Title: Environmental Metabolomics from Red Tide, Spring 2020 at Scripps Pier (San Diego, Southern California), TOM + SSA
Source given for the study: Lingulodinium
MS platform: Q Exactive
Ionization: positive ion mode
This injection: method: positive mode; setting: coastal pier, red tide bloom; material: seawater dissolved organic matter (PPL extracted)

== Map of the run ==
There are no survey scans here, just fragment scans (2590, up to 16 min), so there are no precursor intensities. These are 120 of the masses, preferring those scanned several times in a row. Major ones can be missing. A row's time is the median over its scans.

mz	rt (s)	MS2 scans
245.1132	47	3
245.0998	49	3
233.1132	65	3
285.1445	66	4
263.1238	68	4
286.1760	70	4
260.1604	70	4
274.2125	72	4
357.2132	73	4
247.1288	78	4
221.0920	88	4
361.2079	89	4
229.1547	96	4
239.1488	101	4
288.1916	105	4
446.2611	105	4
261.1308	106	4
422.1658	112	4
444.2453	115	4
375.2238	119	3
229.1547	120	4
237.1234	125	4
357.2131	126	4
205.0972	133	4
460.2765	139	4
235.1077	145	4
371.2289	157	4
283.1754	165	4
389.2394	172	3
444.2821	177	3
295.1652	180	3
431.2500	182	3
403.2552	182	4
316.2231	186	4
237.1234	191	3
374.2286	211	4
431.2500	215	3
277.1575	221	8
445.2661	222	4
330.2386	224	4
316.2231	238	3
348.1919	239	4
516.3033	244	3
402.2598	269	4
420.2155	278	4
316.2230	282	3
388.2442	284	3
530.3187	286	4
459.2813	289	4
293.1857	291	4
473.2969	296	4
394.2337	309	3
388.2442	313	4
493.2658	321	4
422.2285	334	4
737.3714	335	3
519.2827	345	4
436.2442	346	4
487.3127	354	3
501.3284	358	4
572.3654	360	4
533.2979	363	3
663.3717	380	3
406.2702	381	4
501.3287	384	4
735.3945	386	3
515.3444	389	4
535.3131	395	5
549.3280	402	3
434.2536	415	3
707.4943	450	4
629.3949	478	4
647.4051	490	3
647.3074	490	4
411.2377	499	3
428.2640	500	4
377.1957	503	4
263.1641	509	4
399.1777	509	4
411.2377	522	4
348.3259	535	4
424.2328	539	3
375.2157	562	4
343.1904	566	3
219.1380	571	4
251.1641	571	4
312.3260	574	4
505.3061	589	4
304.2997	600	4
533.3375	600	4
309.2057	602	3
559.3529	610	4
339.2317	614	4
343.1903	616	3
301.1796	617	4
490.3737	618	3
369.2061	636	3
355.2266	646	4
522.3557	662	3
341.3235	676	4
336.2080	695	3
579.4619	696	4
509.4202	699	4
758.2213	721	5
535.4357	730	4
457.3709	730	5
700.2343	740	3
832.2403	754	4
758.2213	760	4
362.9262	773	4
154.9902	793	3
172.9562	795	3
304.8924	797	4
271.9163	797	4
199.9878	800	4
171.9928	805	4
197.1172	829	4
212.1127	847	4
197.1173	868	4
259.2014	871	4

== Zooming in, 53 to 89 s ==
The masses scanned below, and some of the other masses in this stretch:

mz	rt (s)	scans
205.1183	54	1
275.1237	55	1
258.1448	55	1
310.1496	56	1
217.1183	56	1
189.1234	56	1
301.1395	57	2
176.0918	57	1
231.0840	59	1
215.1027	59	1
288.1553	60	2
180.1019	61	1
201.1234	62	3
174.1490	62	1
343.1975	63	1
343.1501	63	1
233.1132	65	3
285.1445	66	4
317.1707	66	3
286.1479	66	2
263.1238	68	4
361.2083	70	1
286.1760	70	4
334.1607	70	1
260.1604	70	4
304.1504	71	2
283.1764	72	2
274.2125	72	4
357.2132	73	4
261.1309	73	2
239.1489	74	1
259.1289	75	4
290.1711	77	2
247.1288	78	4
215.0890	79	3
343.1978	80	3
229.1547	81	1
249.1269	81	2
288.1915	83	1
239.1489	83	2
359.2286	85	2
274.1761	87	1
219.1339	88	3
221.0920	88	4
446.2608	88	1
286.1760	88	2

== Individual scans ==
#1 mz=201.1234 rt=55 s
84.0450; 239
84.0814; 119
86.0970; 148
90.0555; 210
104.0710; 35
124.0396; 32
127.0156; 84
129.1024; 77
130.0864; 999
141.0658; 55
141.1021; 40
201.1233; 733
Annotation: C9H17N2O3+; most likely C9H16N2O3 as [M+H]+. No structure assigned. (p = 0.73). Class: Carboxylic acids and derivatives.
Assigned peaks:
- 84.0450 C4H6NO+
- 84.0814 C5H10N+
- 86.0970 C5H12N+
- 90.0555 C3H8NO2+
- 130.0864 C6H12NO2+
- 141.0658 C6H9N2O2+
- 141.1021 C7H13N2O+
- 201.1233 C9H17N2O3+ precursor

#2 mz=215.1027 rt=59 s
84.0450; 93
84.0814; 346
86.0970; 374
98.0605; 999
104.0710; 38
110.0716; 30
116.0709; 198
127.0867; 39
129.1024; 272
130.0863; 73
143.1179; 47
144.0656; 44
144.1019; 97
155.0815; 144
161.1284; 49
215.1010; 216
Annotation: Ion formula C9H15N2O4+; adduct and structure open. (p = 0.98). Class: Carboxylic acids and derivatives.
Assigned peaks:
- 84.0450 C4H6NO+
- 84.0814 C5H10N+
- 86.0970 C5H12N+
- 98.0605 C5H8NO+
- 116.0709 C5H10NO2+
- 130.0863 C6H12NO2+
- 143.1179 C7H15N2O+
- 144.0656 C6H10NO3+
- 144.1019 C7H14NO2+
- 155.0815 C7H11N2O2+
- 215.1010 C9H15N2O4+ precursor

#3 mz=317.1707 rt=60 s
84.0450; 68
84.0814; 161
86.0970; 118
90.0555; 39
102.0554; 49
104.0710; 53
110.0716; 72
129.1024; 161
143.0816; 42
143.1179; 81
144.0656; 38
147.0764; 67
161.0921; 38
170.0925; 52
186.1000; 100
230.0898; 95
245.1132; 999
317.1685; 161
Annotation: Tentative composition C14H25N2O6+. (p = 0.72). Class: Carboxylic acids and derivatives. A better scan would help confirm this.
Assigned peaks:
- 84.0450 C4H6NO+
- 84.0814 C5H10N+
- 86.0970 C5H12N+
- 102.0554 C4H8NO2+
- 104.0710 C4H10NO2+
- 143.0816 C6H11N2O2+
- 143.1179 C7H15N2O+
- 147.0764 C5H11N2O3+
- 245.1132 C10H17N2O5+
- 317.1685 C14H25N2O6+ precursor

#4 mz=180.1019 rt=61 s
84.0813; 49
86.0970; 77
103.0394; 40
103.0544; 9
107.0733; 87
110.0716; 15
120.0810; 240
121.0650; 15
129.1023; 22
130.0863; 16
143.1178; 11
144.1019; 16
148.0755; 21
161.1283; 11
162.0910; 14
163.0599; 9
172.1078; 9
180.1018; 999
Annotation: C10H14NO2+; most likely C10H13NO2 as [M+H]+. No structure assigned. (p = 0.99).
Assigned peaks:
- 84.0813 C5H10N+
- 107.0733 C7H9N+•
- 121.0650 C8H9O+
- 130.0863 C6H12NO2+
- 148.0755 C9H10NO+
- 162.0910 C10H12NO+
- 180.1018 C10H14NO2+ precursor

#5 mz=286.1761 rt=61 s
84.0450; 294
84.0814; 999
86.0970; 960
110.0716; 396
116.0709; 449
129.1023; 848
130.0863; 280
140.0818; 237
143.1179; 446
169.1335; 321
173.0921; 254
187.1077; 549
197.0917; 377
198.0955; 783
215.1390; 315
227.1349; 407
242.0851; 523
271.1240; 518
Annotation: C13H24N3O4+; most likely C13H23N3O4 as [M+H]+. No structure assigned. A better scan would help confirm this. (p = 0.93).
Assigned peaks:
- 84.0450 C4H6NO+
- 84.0814 C5H10N+
- 86.0970 C5H12N+
- 110.0716 C5H8N3+
- 116.0709 C5H10NO2+
- 130.0863 C6H12NO2+
- 140.0818 C6H10N3O+
- 143.1179 C7H15N2O+
- 169.1335 C9H17N2O+
- 173.0921 C7H13N2O3+
- 187.1077 C8H15N2O3+
- 197.0917 C9H13N2O3+
- 215.1390 C10H19N2O3+

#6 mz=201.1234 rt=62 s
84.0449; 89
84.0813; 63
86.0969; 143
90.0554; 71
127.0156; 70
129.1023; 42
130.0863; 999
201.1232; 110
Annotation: C9H17N2O3+; most likely C9H16N2O3 as [M+H]+. No structure assigned. (p = 0.74). Class: Carboxylic acids and derivatives.
Assigned peaks:
- 84.0449 C4H6NO+
- 84.0813 C5H10N+
- 86.0969 C5H12N+
- 90.0554 C3H8NO2+
- 130.0863 C6H12NO2+
- 201.1232 C9H17N2O3+ precursor

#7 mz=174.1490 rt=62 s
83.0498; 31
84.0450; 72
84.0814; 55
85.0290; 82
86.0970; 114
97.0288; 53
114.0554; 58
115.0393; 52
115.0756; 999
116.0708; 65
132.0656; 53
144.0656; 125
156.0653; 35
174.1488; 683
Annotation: Ion formula C9H20NO2+; adduct and structure open. (p = 1.00).
Chance of each structure for C9H20NO2 [M]+:
- [(2R)-2-hydroxy-4-oxohexyl]-trimethylazanium, CCC(=O)CC(O)C[N+](C)(C)C (16%)
- Butyrylcholine, CCCC(=O)OCC[N+](C)(C)C (5%)
- other (79%)
Assigned peaks:
- 84.0450 C4H6NO+
- 84.0814 C5H10N+
- 85.0290 C4H5O2+
- 86.0970 C5H12N+
- 115.0756 C6H11O2+
- 116.0708 C5H10NO2+
- 174.1488 C9H20NO2+ precursor

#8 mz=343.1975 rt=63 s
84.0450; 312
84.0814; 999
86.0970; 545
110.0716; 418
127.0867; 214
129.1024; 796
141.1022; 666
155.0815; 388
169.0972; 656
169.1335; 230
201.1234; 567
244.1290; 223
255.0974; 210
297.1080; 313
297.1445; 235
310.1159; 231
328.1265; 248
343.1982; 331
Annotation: Tentative composition C15H27N4O5+. (p = 0.79).
Assigned peaks:
- 84.0450 C4H6NO+
- 84.0814 C5H10N+
- 86.0970 C5H12N+
- 110.0716 C5H8N3+
- 127.0867 C6H11N2O+
- 141.1022 C7H13N2O+
- 155.0815 C7H11N2O2+
- 169.0972 C8H13N2O2+
- 169.1335 C9H17N2O+
- 201.1234 C9H17N2O3+
- 244.1290 C10H18N3O4+
- 255.0974 C11H15N2O5+
- 297.1445 C14H21N2O5+
- 343.1982 C15H27N4O5+ precursor

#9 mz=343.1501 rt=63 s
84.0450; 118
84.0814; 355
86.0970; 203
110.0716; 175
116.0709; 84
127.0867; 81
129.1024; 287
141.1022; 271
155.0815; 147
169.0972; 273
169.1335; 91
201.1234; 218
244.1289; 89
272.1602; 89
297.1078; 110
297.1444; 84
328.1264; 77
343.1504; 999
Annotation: C15H23N2O7+; most likely C15H22N2O7 as [M+H]+. No structure assigned. (p = 0.93). Class: Carboxylic acids and derivatives.
Chance of each structure for C15H22N2O7 [M+H]+:
- COC1=C(N2CCCC2C(=O)O)CC(O)(CO)CC1=NCC(=O)O (in silico) (10%)
- CC=C(N=C1CC(O)(CO)CC(NCC(=O)O)=C1OC)C(=O)OC (in silico) (3%)
- other (87%)
Assigned peaks:
- 84.0450 C4H6NO+
- 84.0814 C5H10N+
- 86.0970 C5H12N+
- 116.0709 C5H10NO2+
- 127.0867 C6H11N2O+
- 141.1022 C7H13N2O+
- 155.0815 C7H11N2O2+
- 169.0972 C8H13N2O2+
- 169.1335 C9H17N2O+
- 201.1234 C9H17N2O3+
- 297.1078 C13H17N2O6+
- 297.1444 C14H21N2O5+
- 328.1264 C14H20N2O7+•
- 343.1504 C15H23N2O7+ precursor

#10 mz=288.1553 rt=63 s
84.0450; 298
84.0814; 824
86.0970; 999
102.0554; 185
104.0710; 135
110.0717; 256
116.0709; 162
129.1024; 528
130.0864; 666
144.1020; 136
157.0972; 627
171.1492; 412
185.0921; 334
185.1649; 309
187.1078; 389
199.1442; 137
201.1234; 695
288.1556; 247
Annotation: C12H22N3O5+; most likely C12H21N3O5 as [M+H]+. No structure assigned. (p = 0.97).
Assigned peaks:
- 84.0450 C4H6NO+
- 84.0814 C5H10N+
- 86.0970 C5H12N+
- 102.0554 C4H8NO2+
- 104.0710 C4H10NO2+
- 110.0717 C5H8N3+
- 116.0709 C5H10NO2+
- 130.0864 C6H12NO2+
- 144.1020 C7H14NO2+
- 157.0972 C7H13N2O2+
- 171.1492 C9H19N2O+
- 185.0921 C8H13N2O3+
- 185.1649 C10H21N2O+
- 187.1078 C8H15N2O3+
- 199.1442 C10H19N2O2+
- 201.1234 C9H17N2O3+
- 288.1556 C12H22N3O5+ precursor

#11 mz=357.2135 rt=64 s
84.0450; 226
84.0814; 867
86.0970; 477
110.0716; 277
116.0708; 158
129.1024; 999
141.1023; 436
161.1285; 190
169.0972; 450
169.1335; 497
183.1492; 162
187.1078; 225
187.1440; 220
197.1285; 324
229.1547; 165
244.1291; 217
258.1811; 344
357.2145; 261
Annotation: C16H29N4O5+; most likely C16H28N4O5 as [M+H]+. No structure assigned. (p = 0.90).
Assigned peaks:
- 84.0450 C4H6NO+
- 84.0814 C5H10N+
- 86.0970 C5H12N+
- 110.0716 C5H8N3+
- 116.0708 C5H10NO2+
- 141.1023 C7H13N2O+
- 161.1285 C7H17N2O2+
- 169.0972 C8H13N2O2+
- 169.1335 C9H17N2O+
- 183.1492 C10H19N2O+
- 187.1078 C8H15N2O3+
- 187.1440 C9H19N2O2+
- 197.1285 C10H17N2O2+
- 229.1547 C11H21N2O3+
- 244.1291 C10H18N3O4+
- 258.1811 C12H24N3O3+
- 357.2145 C16H29N4O5+ precursor

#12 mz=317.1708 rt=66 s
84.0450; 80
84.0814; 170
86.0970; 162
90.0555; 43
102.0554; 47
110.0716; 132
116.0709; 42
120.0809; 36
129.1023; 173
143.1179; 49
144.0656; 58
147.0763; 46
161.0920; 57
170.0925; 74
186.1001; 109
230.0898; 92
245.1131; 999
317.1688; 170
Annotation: Tentative composition C14H25N2O6+. (p = 0.72). Class: Carboxylic acids and derivatives. A better scan would help confirm this.
Assigned peaks:
- 84.0450 C4H6NO+
- 84.0814 C5H10N+
- 86.0970 C5H12N+
- 90.0555 C3H8NO2+
- 102.0554 C4H8NO2+
- 116.0709 C5H10NO2+
- 143.1179 C7H15N2O+
- 144.0656 C6H10NO3+
- 147.0763 C5H11N2O3+
- 161.0920 C6H13N2O3+
- 245.1131 C10H17N2O5+
- 317.1688 C14H25N2O6+ precursor

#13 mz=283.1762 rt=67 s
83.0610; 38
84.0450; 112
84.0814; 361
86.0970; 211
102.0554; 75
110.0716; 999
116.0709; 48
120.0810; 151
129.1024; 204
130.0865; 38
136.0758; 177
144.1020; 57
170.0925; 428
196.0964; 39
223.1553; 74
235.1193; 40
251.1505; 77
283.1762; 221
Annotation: C13H23N4O3+; most likely C13H22N4O3 as [M+H]+. No structure assigned. (p = 0.96). Class: Carboxylic acids and derivatives.
Chance of each structure for C13H22N4O3 [M+H]+:
- COC(=O)C(Cc1cnc[nH]1)NC(=O)C(N)CC(C)C (in silico) (5%)
- COC(=O)C(CC(C)C)NC(=O)C(N)Cc1cnc[nH]1 (4%)
- CCC(C)C(NC(=O)C(N)Cc1cnc[nH]1)C(=O)OC (in silico) (3%)
- other (88%)
Assigned peaks:
- 84.0450 C4H6NO+
- 84.0814 C5H10N+
- 86.0970 C5H12N+
- 102.0554 C4H8NO2+
- 110.0716 C5H8N3+
- 116.0709 C5H10NO2+
- 136.0758 C8H10NO+
- 144.1020 C7H14NO2+
- 170.0925 C7H12N3O2+
- 223.1553 C11H19N4O+
- 251.1505 C12H19N4O2+
- 283.1762 C13H23N4O3+ precursor

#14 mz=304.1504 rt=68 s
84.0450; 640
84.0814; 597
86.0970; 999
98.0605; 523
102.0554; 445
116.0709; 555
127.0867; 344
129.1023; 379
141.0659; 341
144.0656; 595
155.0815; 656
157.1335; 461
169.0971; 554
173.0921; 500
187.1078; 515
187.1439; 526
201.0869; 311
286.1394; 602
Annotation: Tentative composition C12H22N3O6+. (p = 0.81).
Assigned peaks:
- 84.0450 C4H6NO+
- 84.0814 C5H10N+
- 86.0970 C5H12N+
- 98.0605 C5H8NO+
- 102.0554 C4H8NO2+
- 116.0709 C5H10NO2+
- 127.0867 C6H11N2O+
- 141.0659 C6H9N2O2+
- 144.0656 C6H10NO3+
- 155.0815 C7H11N2O2+
- 157.1335 C8H17N2O+
- 169.0971 C8H13N2O2+
- 173.0921 C7H13N2O3+
- 187.1078 C8H15N2O3+
- 187.1439 C9H19N2O2+
- 201.0869 C8H13N2O4+
- 286.1394 C12H20N3O5+

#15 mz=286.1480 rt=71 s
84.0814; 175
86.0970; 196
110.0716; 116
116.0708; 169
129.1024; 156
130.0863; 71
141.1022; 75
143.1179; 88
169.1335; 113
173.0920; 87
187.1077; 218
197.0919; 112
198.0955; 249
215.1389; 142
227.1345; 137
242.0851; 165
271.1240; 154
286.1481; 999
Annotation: Tentative composition C13H21N2O5+. (p = 0.90) Class: Carboxylic acids and derivatives. The selected precursor is its M+1 isotope peak.

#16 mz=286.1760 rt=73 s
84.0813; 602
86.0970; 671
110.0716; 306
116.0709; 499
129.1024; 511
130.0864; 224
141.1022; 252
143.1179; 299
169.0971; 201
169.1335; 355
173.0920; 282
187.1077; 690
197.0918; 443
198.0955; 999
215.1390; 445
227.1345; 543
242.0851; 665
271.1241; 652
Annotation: C13H24N3O4+; most likely C13H23N3O4 as [M+H]+. No structure assigned. (p = 0.93).
Assigned peaks:
- 84.0813 C5H10N+
- 86.0970 C5H12N+
- 110.0716 C5H8N3+
- 116.0709 C5H10NO2+
- 130.0864 C6H12NO2+
- 141.1022 C7H13N2O+
- 143.1179 C7H15N2O+
- 169.0971 C8H13N2O2+
- 169.1335 C9H17N2O+
- 173.0920 C7H13N2O3+
- 187.1077 C8H15N2O3+
- 197.0918 C9H13N2O3+
- 215.1390 C10H19N2O3+

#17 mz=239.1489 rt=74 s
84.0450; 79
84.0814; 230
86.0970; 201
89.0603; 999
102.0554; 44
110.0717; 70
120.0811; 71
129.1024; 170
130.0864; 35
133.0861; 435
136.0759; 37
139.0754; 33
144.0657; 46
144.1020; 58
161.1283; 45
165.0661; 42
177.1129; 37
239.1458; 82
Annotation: Small ions: 144.1020 C7H14NO2+, 133.0861 C6H13O3+, 110.0717 C5H8N3+. Possible markers: 133.0861 (polyethylene glycol unit). Formula: undetermined. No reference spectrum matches.

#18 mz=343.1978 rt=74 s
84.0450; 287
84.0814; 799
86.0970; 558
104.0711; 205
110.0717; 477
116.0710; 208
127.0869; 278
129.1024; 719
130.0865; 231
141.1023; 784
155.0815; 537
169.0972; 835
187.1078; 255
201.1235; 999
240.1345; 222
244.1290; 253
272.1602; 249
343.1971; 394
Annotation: Tentative composition C15H27N4O5+. (p = 0.79).
Assigned peaks:
- 84.0450 C4H6NO+
- 84.0814 C5H10N+
- 86.0970 C5H12N+
- 104.0711 C4H10NO2+
- 110.0717 C5H8N3+
- 116.0710 C5H10NO2+
- 127.0869 C6H11N2O+
- 130.0865 C6H12NO2+
- 141.1023 C7H13N2O+
- 155.0815 C7H11N2O2+
- 169.0972 C8H13N2O2+
- 187.1078 C8H15N2O3+
- 201.1235 C9H17N2O3+
- 240.1345 C11H18N3O3+
- 244.1290 C10H18N3O4+
- 272.1602 C12H22N3O4+
- 343.1971 C15H27N4O5+ precursor

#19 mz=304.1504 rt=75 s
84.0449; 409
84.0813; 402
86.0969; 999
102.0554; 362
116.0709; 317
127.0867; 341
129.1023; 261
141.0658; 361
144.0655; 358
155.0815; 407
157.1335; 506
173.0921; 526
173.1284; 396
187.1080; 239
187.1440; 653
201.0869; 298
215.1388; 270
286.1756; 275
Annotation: C12H22N3O6+; most likely C12H21N3O6 as [M+H]+. No structure assigned. (p = 0.98).
Assigned peaks:
- 84.0449 C4H6NO+
- 84.0813 C5H10N+
- 86.0969 C5H12N+
- 102.0554 C4H8NO2+
- 116.0709 C5H10NO2+
- 127.0867 C6H11N2O+
- 141.0658 C6H9N2O2+
- 144.0655 C6H10NO3+
- 155.0815 C7H11N2O2+
- 157.1335 C8H17N2O+
- 173.0921 C7H13N2O3+
- 173.1284 C8H17N2O2+
- 187.1080 C8H15N2O3+
- 187.1440 C9H19N2O2+
- 201.0869 C8H13N2O4+
- 215.1388 C10H19N2O3+

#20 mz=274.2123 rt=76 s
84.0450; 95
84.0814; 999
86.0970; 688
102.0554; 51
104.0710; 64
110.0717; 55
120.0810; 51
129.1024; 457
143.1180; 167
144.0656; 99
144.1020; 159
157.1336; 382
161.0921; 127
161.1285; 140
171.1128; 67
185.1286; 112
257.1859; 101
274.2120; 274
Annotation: C13H28N3O3+; most likely C13H27N3O3 as [M+H]+. No structure assigned. (p = 0.94). Class: Carboxylic acids and derivatives.
Assigned peaks:
- 84.0450 C4H6NO+
- 84.0814 C5H10N+
- 86.0970 C5H12N+
- 102.0554 C4H8NO2+
- 104.0710 C4H10NO2+
- 110.0717 C5H8N3+
- 143.1180 C7H15N2O+
- 144.0656 C6H10NO3+
- 144.1020 C7H14NO2+
- 157.1336 C8H17N2O+
- 161.0921 C6H13N2O3+
- 161.1285 C7H17N2O2+
- 171.1128 C8H15N2O2+
- 185.1286 C9H17N2O2+
- 257.1859 C13H25N2O3+
- 274.2120 C13H28N3O3+ precursor

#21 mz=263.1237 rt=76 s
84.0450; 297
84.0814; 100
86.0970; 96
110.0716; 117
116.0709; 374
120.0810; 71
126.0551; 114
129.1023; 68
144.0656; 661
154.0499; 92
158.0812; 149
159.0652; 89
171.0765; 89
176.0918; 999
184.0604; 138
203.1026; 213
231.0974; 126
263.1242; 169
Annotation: C10H19N2O6+; most likely C10H18N2O6 as [M+H]+. No structure assigned. (p = 0.88). Class: Carboxylic acids and derivatives.
Assigned peaks:
- 84.0450 C4H6NO+
- 84.0814 C5H10N+
- 86.0970 C5H12N+
- 116.0709 C5H10NO2+
- 126.0551 C6H8NO2+
- 144.0656 C6H10NO3+
- 154.0499 C7H8NO3+
- 158.0812 C7H12NO3+
- 159.0652 C7H11O4+
- 171.0765 C7H11N2O3+
- 176.0918 C7H14NO4+
- 184.0604 C8H10NO4+
- 203.1026 C8H15N2O4+
- 231.0974 C9H15N2O5+
- 263.1242 C10H19N2O6+ precursor

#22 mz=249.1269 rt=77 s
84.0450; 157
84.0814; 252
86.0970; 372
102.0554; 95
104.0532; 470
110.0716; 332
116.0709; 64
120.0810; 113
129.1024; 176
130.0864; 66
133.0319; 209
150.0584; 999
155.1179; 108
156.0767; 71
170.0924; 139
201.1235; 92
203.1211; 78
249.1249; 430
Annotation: C10H21N2O3S+; most likely C10H20N2O3S as [M+H]+. No structure assigned. (p = 0.96). Class: Carboxylic acids and derivatives.
Assigned peaks:
- 84.0450 C4H6NO+
- 84.0814 C5H10N+
- 86.0970 C5H12N+
- 102.0554 C4H8NO2+
- 104.0532 C4H10NS+
- 116.0709 C5H10NO2+
- 130.0864 C6H12NO2+
- 133.0319 C5H9O2S+
- 150.0584 C5H12NO2S+
- 155.1179 C8H15N2O+
- 201.1235 C9H17N2O3+
- 203.1211 C9H19N2OS+
- 249.1249 C10H21N2O3S+ precursor

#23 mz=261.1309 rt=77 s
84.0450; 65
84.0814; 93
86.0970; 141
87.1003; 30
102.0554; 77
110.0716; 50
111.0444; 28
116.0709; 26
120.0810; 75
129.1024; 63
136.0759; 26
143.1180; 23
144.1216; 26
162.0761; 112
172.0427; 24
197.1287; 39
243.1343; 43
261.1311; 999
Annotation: Small ions: 143.1180 C7H15N2O+, 136.0759 C8H10NO+, 116.0709 C5H10NO2+, 110.0716 C5H8N3+, 102.0554 C4H8NO2+. Possible markers: 136.0759 (tyrosine immonium), 110.0716 (histidine immonium). Formula: undetermined. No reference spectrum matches.

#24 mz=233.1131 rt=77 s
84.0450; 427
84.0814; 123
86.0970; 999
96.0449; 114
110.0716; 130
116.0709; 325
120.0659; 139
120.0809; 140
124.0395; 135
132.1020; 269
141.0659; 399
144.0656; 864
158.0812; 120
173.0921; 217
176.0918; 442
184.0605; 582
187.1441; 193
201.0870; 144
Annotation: C9H17N2O5+; most likely C9H16N2O5 as [M+H]+. No structure assigned. (p = 0.95). Class: Carboxylic acids and derivatives.
Assigned peaks:
- 84.0450 C4H6NO+
- 84.0814 C5H10N+
- 86.0970 C5H12N+
- 96.0449 C5H6NO+
- 116.0709 C5H10NO2+
- 124.0395 C6H6NO2+
- 132.1020 C6H14NO2+
- 141.0659 C6H9N2O2+
- 144.0656 C6H10NO3+
- 158.0812 C7H12NO3+
- 173.0921 C7H13N2O3+
- 176.0918 C7H14NO4+
- 184.0605 C8H10NO4+
- 201.0870 C8H13N2O4+

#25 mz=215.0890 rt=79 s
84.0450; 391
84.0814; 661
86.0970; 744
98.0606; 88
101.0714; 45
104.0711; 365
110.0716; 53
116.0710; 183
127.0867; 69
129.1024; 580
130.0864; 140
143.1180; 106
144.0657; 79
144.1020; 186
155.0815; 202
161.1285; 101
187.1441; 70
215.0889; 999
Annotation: Small ions: 155.0815 C7H11N2O2+, 144.0657 C6H10NO3+, 110.0716 C5H8N3+. Formula: undetermined. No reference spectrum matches.

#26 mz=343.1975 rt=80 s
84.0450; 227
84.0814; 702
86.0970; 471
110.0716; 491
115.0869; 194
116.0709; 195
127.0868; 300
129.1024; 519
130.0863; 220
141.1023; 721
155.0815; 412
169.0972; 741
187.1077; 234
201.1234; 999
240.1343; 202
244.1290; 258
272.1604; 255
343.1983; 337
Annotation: Tentative composition C15H27N4O5+. (p = 0.79).
Assigned peaks:
- 84.0450 C4H6NO+
- 84.0814 C5H10N+
- 86.0970 C5H12N+
- 110.0716 C5H8N3+
- 115.0869 C5H11N2O+
- 116.0709 C5H10NO2+
- 127.0868 C6H11N2O+
- 130.0863 C6H12NO2+
- 141.1023 C7H13N2O+
- 155.0815 C7H11N2O2+
- 169.0972 C8H13N2O2+
- 187.1077 C8H15N2O3+
- 201.1234 C9H17N2O3+
- 240.1343 C11H18N3O3+
- 244.1290 C10H18N3O4+
- 272.1604 C12H22N3O4+
- 343.1983 C15H27N4O5+ precursor

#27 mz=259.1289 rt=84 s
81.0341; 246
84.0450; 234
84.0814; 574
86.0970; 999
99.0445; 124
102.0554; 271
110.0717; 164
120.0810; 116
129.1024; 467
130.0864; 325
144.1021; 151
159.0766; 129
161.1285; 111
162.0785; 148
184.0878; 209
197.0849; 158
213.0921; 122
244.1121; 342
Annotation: Neutral losses: C5H7NO3 to 130.0864. Small ions: 161.1285 C7H17N2O2+, 159.0766 C6H11N2O3+, 144.1021 C7H14NO2+, 130.0864 C6H12NO2+, 110.0717 C5H8N3+, 102.0554 C4H8NO2+, 99.0445 C5H7O2+. Possible markers: 110.0717 (histidine immonium). Formula: undetermined. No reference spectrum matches.

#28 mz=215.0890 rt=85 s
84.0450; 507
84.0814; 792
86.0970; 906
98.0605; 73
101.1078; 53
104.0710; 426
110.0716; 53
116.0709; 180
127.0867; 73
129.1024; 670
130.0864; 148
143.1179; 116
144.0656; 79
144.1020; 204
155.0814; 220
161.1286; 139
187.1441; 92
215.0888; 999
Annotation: Small ions: 155.0814 C7H11N2O2+, 144.0656 C6H10NO3+, 110.0716 C5H8N3+, 104.0710 C4H10NO2+, 98.0605 C5H8NO+. Formula: undetermined. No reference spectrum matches.

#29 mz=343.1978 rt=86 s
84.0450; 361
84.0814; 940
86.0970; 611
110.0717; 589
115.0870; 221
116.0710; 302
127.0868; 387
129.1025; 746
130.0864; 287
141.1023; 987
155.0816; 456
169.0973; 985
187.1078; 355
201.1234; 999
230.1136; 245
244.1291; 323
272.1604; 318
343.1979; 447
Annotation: Tentative composition C15H27N4O5+. (p = 0.79).
Assigned peaks:
- 84.0450 C4H6NO+
- 84.0814 C5H10N+
- 86.0970 C5H12N+
- 110.0717 C5H8N3+
- 115.0870 C5H11N2O+
- 116.0710 C5H10NO2+
- 127.0868 C6H11N2O+
- 130.0864 C6H12NO2+
- 141.1023 C7H13N2O+
- 155.0816 C7H11N2O2+
- 169.0973 C8H13N2O2+
- 187.1078 C8H15N2O3+
- 201.1234 C9H17N2O3+
- 230.1136 C9H16N3O4+
- 244.1291 C10H18N3O4+
- 272.1604 C12H22N3O4+
- 343.1979 C15H27N4O5+ precursor

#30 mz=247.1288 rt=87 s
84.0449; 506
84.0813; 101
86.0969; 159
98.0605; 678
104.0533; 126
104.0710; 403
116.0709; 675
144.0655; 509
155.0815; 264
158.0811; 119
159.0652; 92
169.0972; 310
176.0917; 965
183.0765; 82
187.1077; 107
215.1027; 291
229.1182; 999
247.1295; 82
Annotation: C10H19N2O5+; most likely C10H18N2O5 as [M+H]+. No structure assigned. (p = 0.99). Class: Carboxylic acids and derivatives.
Assigned peaks:
- 84.0449 C4H6NO+
- 84.0813 C5H10N+
- 86.0969 C5H12N+
- 98.0605 C5H8NO+
- 104.0710 C4H10NO2+
- 116.0709 C5H10NO2+
- 144.0655 C6H10NO3+
- 155.0815 C7H11N2O2+
- 158.0811 C7H12NO3+
- 159.0652 C7H11O4+
- 169.0972 C8H13N2O2+
- 176.0917 C7H14NO4+
- 183.0765 C8H11N2O3+
- 187.1077 C8H15N2O3+
- 215.1027 C9H15N2O4+
- 229.1182 C10H17N2O4+
- 247.1295 C10H19N2O5+ precursor

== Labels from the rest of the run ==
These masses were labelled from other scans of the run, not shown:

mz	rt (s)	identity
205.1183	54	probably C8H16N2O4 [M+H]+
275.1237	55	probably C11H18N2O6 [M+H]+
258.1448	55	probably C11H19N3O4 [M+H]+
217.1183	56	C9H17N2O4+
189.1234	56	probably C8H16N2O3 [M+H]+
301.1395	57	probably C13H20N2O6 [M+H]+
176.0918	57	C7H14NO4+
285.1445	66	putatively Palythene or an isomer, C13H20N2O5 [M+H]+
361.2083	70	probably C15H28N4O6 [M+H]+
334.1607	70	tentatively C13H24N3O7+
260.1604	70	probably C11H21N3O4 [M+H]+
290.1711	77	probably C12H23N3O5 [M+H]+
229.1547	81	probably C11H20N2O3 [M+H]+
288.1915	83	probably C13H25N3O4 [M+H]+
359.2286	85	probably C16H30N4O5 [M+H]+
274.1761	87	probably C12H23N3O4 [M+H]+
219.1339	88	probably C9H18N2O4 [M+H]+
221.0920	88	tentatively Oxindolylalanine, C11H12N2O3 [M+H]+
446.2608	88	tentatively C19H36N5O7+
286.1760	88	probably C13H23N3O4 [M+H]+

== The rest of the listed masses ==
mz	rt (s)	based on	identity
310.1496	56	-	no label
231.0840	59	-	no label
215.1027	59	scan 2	C9H15N2O4+
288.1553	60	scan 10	probably C12H21N3O5 [M+H]+
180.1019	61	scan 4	probably C10H13NO2 [M+H]+
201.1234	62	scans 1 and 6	probably C9H16N2O3 [M+H]+
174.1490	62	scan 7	C9H20NO2+
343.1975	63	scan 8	tentatively C15H27N4O5+
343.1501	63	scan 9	probably C15H22N2O7 [M+H]+
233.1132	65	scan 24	probably C9H16N2O5 [M+H]+
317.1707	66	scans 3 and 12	tentatively C14H25N2O6+
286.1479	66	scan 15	perhaps an isotope peak of C13H21N2O5+
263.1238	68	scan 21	probably C10H18N2O6 [M+H]+
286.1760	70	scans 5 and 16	probably C13H23N3O4 [M+H]+
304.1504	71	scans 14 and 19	probably C12H21N3O6 [M+H]+
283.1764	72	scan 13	probably C13H22N4O3 [M+H]+
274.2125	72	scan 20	probably C13H27N3O3 [M+H]+
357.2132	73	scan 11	probably C16H28N4O5 [M+H]+
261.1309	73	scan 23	no label
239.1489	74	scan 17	no label
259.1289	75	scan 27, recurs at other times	no label (perhaps background, or a peak's tail)
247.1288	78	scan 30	probably C10H18N2O5 [M+H]+
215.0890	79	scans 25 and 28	no label
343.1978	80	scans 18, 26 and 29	tentatively C15H27N4O5+
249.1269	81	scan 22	probably C10H20N2O3S [M+H]+
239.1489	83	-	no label